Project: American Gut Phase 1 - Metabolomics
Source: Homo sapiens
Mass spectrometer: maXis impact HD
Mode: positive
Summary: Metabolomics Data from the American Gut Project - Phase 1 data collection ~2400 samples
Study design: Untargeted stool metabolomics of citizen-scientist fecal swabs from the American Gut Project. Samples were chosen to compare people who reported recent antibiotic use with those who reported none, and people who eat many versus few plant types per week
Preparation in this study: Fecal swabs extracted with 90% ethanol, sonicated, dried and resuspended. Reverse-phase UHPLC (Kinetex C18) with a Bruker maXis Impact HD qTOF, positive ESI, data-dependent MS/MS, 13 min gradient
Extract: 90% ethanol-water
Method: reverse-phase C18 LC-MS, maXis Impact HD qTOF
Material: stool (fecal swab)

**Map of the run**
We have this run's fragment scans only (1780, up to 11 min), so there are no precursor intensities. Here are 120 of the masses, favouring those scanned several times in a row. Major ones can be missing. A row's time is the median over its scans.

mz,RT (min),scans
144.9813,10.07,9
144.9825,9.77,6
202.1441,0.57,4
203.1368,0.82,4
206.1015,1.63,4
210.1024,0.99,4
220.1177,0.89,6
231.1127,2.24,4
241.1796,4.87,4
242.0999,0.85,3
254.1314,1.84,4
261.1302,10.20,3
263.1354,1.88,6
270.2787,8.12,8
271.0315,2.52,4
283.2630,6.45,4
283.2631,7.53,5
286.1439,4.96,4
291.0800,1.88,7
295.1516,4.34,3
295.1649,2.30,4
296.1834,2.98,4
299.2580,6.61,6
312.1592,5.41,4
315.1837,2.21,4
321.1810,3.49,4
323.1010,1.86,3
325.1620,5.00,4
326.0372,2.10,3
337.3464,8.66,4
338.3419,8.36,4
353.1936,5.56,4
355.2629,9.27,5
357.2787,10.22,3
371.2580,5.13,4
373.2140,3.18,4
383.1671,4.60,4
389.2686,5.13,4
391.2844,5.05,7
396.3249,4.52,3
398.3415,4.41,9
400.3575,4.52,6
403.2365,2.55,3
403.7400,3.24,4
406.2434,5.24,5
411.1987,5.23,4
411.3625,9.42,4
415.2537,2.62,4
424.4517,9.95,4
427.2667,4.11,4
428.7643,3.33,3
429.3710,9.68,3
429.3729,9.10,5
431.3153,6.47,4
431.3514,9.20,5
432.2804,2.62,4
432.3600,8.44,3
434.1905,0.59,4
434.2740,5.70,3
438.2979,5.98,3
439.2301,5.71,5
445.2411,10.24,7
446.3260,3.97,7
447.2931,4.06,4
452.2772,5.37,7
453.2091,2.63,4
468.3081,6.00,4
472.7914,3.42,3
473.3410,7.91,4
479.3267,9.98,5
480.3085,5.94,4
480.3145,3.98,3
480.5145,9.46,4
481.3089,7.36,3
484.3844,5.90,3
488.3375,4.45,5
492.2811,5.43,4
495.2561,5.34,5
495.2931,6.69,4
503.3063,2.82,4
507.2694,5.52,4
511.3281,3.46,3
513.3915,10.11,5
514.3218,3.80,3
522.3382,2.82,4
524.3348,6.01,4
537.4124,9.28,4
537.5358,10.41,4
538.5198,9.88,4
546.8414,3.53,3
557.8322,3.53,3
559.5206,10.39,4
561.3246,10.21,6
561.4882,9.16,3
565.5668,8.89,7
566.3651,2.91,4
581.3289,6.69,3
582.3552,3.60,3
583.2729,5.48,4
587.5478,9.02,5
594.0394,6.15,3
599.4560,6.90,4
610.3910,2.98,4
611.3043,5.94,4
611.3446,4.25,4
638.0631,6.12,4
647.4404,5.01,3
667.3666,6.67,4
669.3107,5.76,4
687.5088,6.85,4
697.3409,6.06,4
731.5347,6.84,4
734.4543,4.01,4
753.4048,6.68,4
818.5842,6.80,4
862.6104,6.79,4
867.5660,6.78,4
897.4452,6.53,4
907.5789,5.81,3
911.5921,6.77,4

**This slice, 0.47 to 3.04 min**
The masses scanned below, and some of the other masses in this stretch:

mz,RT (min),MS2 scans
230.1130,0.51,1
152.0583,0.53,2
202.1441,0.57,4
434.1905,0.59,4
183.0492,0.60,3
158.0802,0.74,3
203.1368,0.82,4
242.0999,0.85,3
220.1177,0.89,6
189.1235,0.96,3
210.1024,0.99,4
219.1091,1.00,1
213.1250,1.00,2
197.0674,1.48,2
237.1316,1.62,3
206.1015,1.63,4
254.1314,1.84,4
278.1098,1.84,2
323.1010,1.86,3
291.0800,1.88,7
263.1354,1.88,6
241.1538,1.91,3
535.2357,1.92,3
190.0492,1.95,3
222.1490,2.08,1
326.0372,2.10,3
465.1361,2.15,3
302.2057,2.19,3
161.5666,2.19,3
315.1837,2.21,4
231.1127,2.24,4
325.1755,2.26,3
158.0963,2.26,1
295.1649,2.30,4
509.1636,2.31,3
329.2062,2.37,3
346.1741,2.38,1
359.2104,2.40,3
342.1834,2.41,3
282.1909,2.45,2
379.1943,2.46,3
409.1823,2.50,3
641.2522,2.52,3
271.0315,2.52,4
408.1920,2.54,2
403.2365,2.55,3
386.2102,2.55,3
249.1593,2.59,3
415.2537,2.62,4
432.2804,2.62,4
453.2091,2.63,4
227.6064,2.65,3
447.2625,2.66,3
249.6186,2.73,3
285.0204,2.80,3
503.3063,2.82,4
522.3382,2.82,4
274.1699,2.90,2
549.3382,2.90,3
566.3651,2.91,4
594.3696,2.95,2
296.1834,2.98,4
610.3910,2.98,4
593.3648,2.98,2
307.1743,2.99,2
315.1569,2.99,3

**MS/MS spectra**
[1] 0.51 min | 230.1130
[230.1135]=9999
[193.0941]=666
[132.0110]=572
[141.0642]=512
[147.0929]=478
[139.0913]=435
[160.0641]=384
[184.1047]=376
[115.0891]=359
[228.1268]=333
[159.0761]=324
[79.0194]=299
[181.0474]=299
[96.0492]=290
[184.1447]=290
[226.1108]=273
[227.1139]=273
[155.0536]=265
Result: Low-mass fragments fit 159.0761 C6H11N2O3+. No formula scored well. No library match.

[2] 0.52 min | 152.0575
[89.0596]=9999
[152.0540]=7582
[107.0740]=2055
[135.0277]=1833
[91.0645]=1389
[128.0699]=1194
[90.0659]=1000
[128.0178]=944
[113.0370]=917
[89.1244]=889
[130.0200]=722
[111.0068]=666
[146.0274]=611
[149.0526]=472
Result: Low-mass fragments fit 89.0596 C4H9O2+. Commonly read as 89.0596 (polyethylene glycol unit), though other structures fit. No formula scored well. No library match.

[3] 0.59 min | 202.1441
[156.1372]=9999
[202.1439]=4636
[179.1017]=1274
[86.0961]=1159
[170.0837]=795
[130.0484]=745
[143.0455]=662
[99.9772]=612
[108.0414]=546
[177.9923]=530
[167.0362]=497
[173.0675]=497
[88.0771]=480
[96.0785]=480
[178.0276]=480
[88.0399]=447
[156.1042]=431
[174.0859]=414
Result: Best ion formula, uncertain: C10H20NO3+. Likely class: Carboxylic acids and derivatives.
Fragment ions: m/z 202.1439 C10H20NO3+ precursor | m/z 156.1372 C9H18NO+ | m/z 130.0484 C5H8NO3+ | m/z 88.0399 C3H6NO2+ | m/z 86.0961 C5H12N+

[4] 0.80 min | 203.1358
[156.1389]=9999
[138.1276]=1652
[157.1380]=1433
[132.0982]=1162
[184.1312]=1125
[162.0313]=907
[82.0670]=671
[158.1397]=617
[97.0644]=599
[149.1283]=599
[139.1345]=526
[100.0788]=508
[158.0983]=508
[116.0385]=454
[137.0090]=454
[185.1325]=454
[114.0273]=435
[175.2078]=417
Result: Low-mass fragments fit 149.1283 C6H17N2O2+. No formula scored well. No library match.

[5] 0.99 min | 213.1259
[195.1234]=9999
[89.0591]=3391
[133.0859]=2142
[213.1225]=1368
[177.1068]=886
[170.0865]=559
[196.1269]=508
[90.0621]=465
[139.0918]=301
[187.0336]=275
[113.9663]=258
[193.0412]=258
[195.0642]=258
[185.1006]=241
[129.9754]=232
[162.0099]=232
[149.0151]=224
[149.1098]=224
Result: No formula scored well. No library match.

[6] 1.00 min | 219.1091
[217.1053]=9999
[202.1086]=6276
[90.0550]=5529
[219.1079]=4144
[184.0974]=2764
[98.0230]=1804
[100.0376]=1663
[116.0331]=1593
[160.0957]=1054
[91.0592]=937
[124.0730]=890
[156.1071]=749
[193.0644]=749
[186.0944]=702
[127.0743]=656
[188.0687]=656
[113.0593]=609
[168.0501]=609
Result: Low-mass fragments fit 113.0593 C6H9O2+, 98.0230 C4H4NO2+, 90.0550 C3H8NO2+. No formula scored well. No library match.

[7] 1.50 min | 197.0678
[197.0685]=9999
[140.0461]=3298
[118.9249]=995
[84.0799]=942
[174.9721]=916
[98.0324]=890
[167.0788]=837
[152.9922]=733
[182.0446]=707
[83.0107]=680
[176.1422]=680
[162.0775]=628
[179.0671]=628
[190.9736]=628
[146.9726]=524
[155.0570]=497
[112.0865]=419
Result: Precursor loses C2H2O to 155.0570. No formula scored well. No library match.

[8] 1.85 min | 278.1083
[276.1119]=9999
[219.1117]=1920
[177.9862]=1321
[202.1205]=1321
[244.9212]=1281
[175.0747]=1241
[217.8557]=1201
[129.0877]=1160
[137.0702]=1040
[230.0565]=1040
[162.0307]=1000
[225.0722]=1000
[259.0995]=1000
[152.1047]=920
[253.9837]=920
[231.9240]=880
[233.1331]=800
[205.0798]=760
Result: No formula scored well. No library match.

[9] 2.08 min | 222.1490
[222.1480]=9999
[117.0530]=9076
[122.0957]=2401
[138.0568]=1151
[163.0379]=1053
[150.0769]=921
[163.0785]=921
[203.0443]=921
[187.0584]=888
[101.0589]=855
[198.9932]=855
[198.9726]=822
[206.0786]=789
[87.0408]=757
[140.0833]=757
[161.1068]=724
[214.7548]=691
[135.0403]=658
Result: Best ion formula, uncertain: C13H20NO2+. A better scan would help confirm this.

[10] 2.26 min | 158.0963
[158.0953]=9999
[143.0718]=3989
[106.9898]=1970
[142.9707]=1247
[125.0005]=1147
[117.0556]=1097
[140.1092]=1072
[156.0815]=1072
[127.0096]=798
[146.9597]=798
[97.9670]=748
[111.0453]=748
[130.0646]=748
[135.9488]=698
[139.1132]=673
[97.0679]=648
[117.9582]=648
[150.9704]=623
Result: Best ion formula, uncertain: C11H12N+. Possibly formed in the source.

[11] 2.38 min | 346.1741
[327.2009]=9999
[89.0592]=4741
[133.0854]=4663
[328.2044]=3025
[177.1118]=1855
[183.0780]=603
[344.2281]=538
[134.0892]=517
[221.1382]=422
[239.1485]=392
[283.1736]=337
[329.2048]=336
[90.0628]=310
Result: Low-mass fragments fit 133.0854 C6H13O3+, 89.0592 C4H9O2+. Commonly read as 133.0854 (polyethylene glycol unit), 89.0592 (polyethylene glycol unit), though other structures fit. No formula scored well. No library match.

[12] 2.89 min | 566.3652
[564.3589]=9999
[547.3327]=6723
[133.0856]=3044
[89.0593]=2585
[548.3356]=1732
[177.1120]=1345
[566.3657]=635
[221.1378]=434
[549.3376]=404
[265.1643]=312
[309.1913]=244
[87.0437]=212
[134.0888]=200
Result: Low-mass fragments fit 133.0856 C6H13O3+, 89.0593 C4H9O2+. Commonly read as 133.0856 (polyethylene glycol unit), 89.0593 (polyethylene glycol unit), though other structures fit. No formula scored well. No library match.

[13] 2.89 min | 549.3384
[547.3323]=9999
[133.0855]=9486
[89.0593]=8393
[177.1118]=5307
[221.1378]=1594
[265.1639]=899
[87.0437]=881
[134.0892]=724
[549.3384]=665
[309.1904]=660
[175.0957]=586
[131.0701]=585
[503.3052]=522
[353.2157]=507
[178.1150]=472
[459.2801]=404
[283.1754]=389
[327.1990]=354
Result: Low-mass fragments fit 133.0855 C6H13O3+, 131.0701 C6H11O3+, 89.0593 C4H9O2+, 87.0437 C4H7O2+. Commonly read as 133.0855 (polyethylene glycol unit), 89.0593 (polyethylene glycol unit), though other structures fit. No formula scored well. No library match.

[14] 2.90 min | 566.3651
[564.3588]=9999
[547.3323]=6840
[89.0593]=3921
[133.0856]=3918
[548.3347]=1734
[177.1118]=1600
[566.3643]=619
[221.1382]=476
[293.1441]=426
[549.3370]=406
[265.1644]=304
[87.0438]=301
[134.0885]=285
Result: Low-mass fragments fit 133.0856 C6H13O3+, 89.0593 C4H9O2+. Commonly read as 133.0856 (polyethylene glycol unit), 89.0593 (polyethylene glycol unit), though other structures fit. No formula scored well. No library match.

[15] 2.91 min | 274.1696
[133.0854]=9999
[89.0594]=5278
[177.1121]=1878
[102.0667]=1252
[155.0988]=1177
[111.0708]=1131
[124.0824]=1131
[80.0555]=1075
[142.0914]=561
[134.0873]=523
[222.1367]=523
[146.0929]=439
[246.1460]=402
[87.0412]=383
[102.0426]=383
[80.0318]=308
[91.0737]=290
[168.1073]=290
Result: No formula scored well. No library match.

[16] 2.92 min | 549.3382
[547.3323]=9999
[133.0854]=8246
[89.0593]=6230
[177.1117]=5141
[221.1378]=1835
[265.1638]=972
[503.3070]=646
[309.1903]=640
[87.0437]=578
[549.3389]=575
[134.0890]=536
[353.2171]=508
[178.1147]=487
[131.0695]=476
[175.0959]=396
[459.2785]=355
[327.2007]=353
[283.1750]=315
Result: Low-mass fragments fit 133.0854 C6H13O3+, 89.0593 C4H9O2+, 87.0437 C4H7O2+. Commonly read as 133.0854 (polyethylene glycol unit), 89.0593 (polyethylene glycol unit), though other structures fit. No formula scored well. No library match.

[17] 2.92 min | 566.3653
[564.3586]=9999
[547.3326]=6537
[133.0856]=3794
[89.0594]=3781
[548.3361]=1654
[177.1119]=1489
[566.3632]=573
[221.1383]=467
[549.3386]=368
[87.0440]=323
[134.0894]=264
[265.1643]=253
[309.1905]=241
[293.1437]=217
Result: Low-mass fragments fit 133.0856 C6H13O3+, 89.0594 C4H9O2+. Commonly read as 133.0856 (polyethylene glycol unit), 89.0594 (polyethylene glycol unit), though other structures fit. No formula scored well. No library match.

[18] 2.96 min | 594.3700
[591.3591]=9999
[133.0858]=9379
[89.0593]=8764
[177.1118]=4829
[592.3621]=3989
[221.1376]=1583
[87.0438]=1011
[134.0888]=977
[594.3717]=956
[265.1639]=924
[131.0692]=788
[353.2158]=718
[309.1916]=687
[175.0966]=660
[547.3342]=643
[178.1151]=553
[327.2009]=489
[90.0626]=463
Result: Likely formula C25H52O14 ([M+NH4]+, ion C25H56NO14+). Likely class: Organooxygen compounds.
Ranked candidates for C25H52O14 [M+NH4]+: OCCOCCOCCOCCOCCOCCOCCOCCOCCOCCOCCOCCOCO (in silico) 8% | OCCOCCOCCOCCOCCOCCOCCOCCOCCOCCOCCOCC(O)CO (in silico) 5% | none of these 87%
Fragment ions: m/z 594.3717 C25H56NO14+ precursor | m/z 327.2009 C14H31O8+ | m/z 265.1639 C12H25O6+ | m/z 221.1376 C10H21O5+ | m/z 177.1118 C8H17O4+ | m/z 175.0966 C8H15O4+ | m/z 133.0858 C6H13O3+ | m/z 131.0692 C6H11O3+ | m/z 89.0593 C4H9O2+ | m/z 87.0438 C4H7O2+

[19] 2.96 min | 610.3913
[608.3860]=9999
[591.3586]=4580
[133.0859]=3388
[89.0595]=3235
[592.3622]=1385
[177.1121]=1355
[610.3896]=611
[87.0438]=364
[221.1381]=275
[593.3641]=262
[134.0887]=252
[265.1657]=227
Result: Low-mass fragments fit 133.0859 C6H13O3+, 89.0595 C4H9O2+. Commonly read as 133.0859 (polyethylene glycol unit), 89.0595 (polyethylene glycol unit), though other structures fit. No formula scored well. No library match.

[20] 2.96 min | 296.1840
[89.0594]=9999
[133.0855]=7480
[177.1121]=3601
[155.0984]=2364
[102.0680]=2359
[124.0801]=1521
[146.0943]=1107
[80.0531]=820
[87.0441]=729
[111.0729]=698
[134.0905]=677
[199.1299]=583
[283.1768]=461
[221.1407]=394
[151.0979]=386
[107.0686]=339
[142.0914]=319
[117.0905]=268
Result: Low-mass fragments fit 133.0855 C6H13O3+, 89.0594 C4H9O2+, 87.0441 C4H7O2+. Commonly read as 133.0855 (polyethylene glycol unit), 89.0594 (polyethylene glycol unit), though other structures fit. No formula scored well. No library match.

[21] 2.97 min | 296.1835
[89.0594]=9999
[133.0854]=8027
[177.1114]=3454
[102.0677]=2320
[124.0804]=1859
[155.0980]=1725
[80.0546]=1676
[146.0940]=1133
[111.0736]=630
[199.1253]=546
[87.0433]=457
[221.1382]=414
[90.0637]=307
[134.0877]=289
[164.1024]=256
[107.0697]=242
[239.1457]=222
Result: Low-mass fragments fit 133.0854 C6H13O3+, 89.0594 C4H9O2+. Commonly read as 133.0854 (polyethylene glycol unit), 89.0594 (polyethylene glycol unit), though other structures fit. No formula scored well. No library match.

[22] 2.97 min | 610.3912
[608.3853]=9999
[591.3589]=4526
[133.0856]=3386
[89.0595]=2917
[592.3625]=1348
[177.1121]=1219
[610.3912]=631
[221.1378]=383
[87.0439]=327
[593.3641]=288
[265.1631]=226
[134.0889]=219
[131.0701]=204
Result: Low-mass fragments fit 133.0856 C6H13O3+, 89.0595 C4H9O2+. Commonly read as 133.0856 (polyethylene glycol unit), 89.0595 (polyethylene glycol unit), though other structures fit. No formula scored well. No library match.

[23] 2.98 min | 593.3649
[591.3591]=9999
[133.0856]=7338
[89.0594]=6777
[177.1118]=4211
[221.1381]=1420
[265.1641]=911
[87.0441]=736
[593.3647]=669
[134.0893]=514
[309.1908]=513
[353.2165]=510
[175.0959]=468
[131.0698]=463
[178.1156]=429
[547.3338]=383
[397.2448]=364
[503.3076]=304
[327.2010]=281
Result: Low-mass fragments fit 133.0856 C6H13O3+, 89.0594 C4H9O2+, 87.0441 C4H7O2+. Commonly read as 133.0856 (polyethylene glycol unit), 89.0594 (polyethylene glycol unit), though other structures fit. No formula scored well. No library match.

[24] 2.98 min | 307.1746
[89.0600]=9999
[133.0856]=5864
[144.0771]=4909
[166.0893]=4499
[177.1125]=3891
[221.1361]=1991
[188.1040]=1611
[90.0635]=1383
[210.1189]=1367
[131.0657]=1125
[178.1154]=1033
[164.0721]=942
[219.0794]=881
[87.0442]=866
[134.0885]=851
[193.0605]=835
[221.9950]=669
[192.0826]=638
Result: Best ion formula, uncertain: C14H27O7+. Another ion of the same compound would help confirm this.
Fragment ions: m/z 133.0856 C6H13O3+ | m/z 89.0600 C4H9O2+ | m/z 87.0442 C4H7O2+

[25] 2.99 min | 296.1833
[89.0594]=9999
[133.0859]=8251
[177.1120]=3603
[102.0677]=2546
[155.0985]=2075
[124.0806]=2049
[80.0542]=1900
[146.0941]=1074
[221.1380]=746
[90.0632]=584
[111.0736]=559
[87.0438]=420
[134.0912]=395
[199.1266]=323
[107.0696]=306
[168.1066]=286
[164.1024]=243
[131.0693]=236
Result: Low-mass fragments fit 133.0859 C6H13O3+, 89.0594 C4H9O2+. Commonly read as 133.0859 (polyethylene glycol unit), 89.0594 (polyethylene glycol unit), though other structures fit. No formula scored well. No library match.

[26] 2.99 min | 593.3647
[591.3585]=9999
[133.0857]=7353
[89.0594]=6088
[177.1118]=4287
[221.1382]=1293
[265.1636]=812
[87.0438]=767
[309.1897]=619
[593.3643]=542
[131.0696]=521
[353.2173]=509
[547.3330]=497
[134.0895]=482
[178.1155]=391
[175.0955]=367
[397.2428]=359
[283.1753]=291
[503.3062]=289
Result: Low-mass fragments fit 133.0857 C6H13O3+, 131.0696 C6H11O3+, 89.0594 C4H9O2+, 87.0438 C4H7O2+. Commonly read as 133.0857 (polyethylene glycol unit), 89.0594 (polyethylene glycol unit), though other structures fit. No formula scored well. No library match.

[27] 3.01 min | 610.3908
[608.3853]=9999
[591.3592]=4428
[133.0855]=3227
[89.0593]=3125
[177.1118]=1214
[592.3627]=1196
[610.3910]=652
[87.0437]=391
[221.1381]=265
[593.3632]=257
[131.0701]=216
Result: Low-mass fragments fit 133.0855 C6H13O3+, 89.0593 C4H9O2+. Commonly read as 133.0855 (polyethylene glycol unit), 89.0593 (polyethylene glycol unit), though other structures fit. No formula scored well. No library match.

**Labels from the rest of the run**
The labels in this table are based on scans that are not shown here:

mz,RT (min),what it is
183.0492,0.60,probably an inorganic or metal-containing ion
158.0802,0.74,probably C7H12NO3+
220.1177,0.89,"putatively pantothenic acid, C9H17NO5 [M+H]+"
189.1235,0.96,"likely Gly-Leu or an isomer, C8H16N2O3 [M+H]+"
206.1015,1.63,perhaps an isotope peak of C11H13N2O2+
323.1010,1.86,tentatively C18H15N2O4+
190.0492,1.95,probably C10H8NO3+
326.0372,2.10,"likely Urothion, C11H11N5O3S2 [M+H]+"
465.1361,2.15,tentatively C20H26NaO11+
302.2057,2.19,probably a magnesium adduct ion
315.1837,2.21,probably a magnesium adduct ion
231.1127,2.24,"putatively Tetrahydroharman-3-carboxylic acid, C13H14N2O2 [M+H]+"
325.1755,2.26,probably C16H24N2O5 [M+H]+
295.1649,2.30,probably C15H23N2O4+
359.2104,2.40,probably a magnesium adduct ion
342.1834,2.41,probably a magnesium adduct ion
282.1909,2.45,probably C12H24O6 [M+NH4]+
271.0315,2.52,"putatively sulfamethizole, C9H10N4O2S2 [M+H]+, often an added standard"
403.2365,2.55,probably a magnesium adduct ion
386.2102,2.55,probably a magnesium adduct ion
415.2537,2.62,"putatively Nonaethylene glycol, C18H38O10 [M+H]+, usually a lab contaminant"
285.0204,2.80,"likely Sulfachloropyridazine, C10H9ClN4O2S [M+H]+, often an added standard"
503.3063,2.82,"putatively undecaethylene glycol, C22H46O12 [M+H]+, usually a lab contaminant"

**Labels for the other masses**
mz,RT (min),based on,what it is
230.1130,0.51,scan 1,unlabelled
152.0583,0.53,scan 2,unlabelled
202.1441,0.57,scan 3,tentatively C10H20NO3+
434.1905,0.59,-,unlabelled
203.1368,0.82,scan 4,unlabelled
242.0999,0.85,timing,probably [M+Na]+ of the molecule that gives 220.1177 (putatively pantothenic acid)
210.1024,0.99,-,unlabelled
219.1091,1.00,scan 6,unlabelled
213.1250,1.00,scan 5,unlabelled
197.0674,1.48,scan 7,unlabelled
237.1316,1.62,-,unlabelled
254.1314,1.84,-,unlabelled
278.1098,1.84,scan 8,unlabelled
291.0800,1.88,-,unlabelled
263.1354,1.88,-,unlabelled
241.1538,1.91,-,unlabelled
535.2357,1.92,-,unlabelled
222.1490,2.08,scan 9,tentatively C13H20NO2+
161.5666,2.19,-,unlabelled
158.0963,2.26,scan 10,tentatively C11H12N+
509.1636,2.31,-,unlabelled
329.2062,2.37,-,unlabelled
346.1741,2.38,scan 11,unlabelled
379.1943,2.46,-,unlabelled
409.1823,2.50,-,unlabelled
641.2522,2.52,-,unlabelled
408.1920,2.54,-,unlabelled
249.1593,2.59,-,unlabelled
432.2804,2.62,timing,"probably [M+NH4]+ of the molecule that gives 415.2537 (putatively Nonaethylene glycol), usually a lab contaminant"
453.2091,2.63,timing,"probably [M+K]+ of the molecule that gives 415.2537 (putatively Nonaethylene glycol), usually a lab contaminant"
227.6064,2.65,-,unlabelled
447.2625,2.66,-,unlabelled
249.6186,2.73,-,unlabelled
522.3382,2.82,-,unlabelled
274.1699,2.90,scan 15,unlabelled
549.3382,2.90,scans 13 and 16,unlabelled
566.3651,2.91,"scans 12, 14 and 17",unlabelled
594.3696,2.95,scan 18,"probably C25H52O14 [M+NH4]+, in a PEG-type series, so probably a contaminant"
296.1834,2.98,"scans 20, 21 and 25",unlabelled
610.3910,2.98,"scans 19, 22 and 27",unlabelled
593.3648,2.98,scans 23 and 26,unlabelled
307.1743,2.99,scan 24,tentatively C14H27O7+
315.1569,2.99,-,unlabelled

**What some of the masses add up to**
- At 0.89 min, 2 masses probably come from one molecule, putatively pantothenic acid (C9H17NO5): 220.1177 [M+H]+ and 242.0999 [M+Na]+.
- At 2.62 min, 3 masses probably come from one molecule, putatively Nonaethylene glycol (C18H38O10), usually a lab contaminant: 415.2537 [M+H]+, 432.2804 [M+NH4]+ and 453.2091 [M+K]+.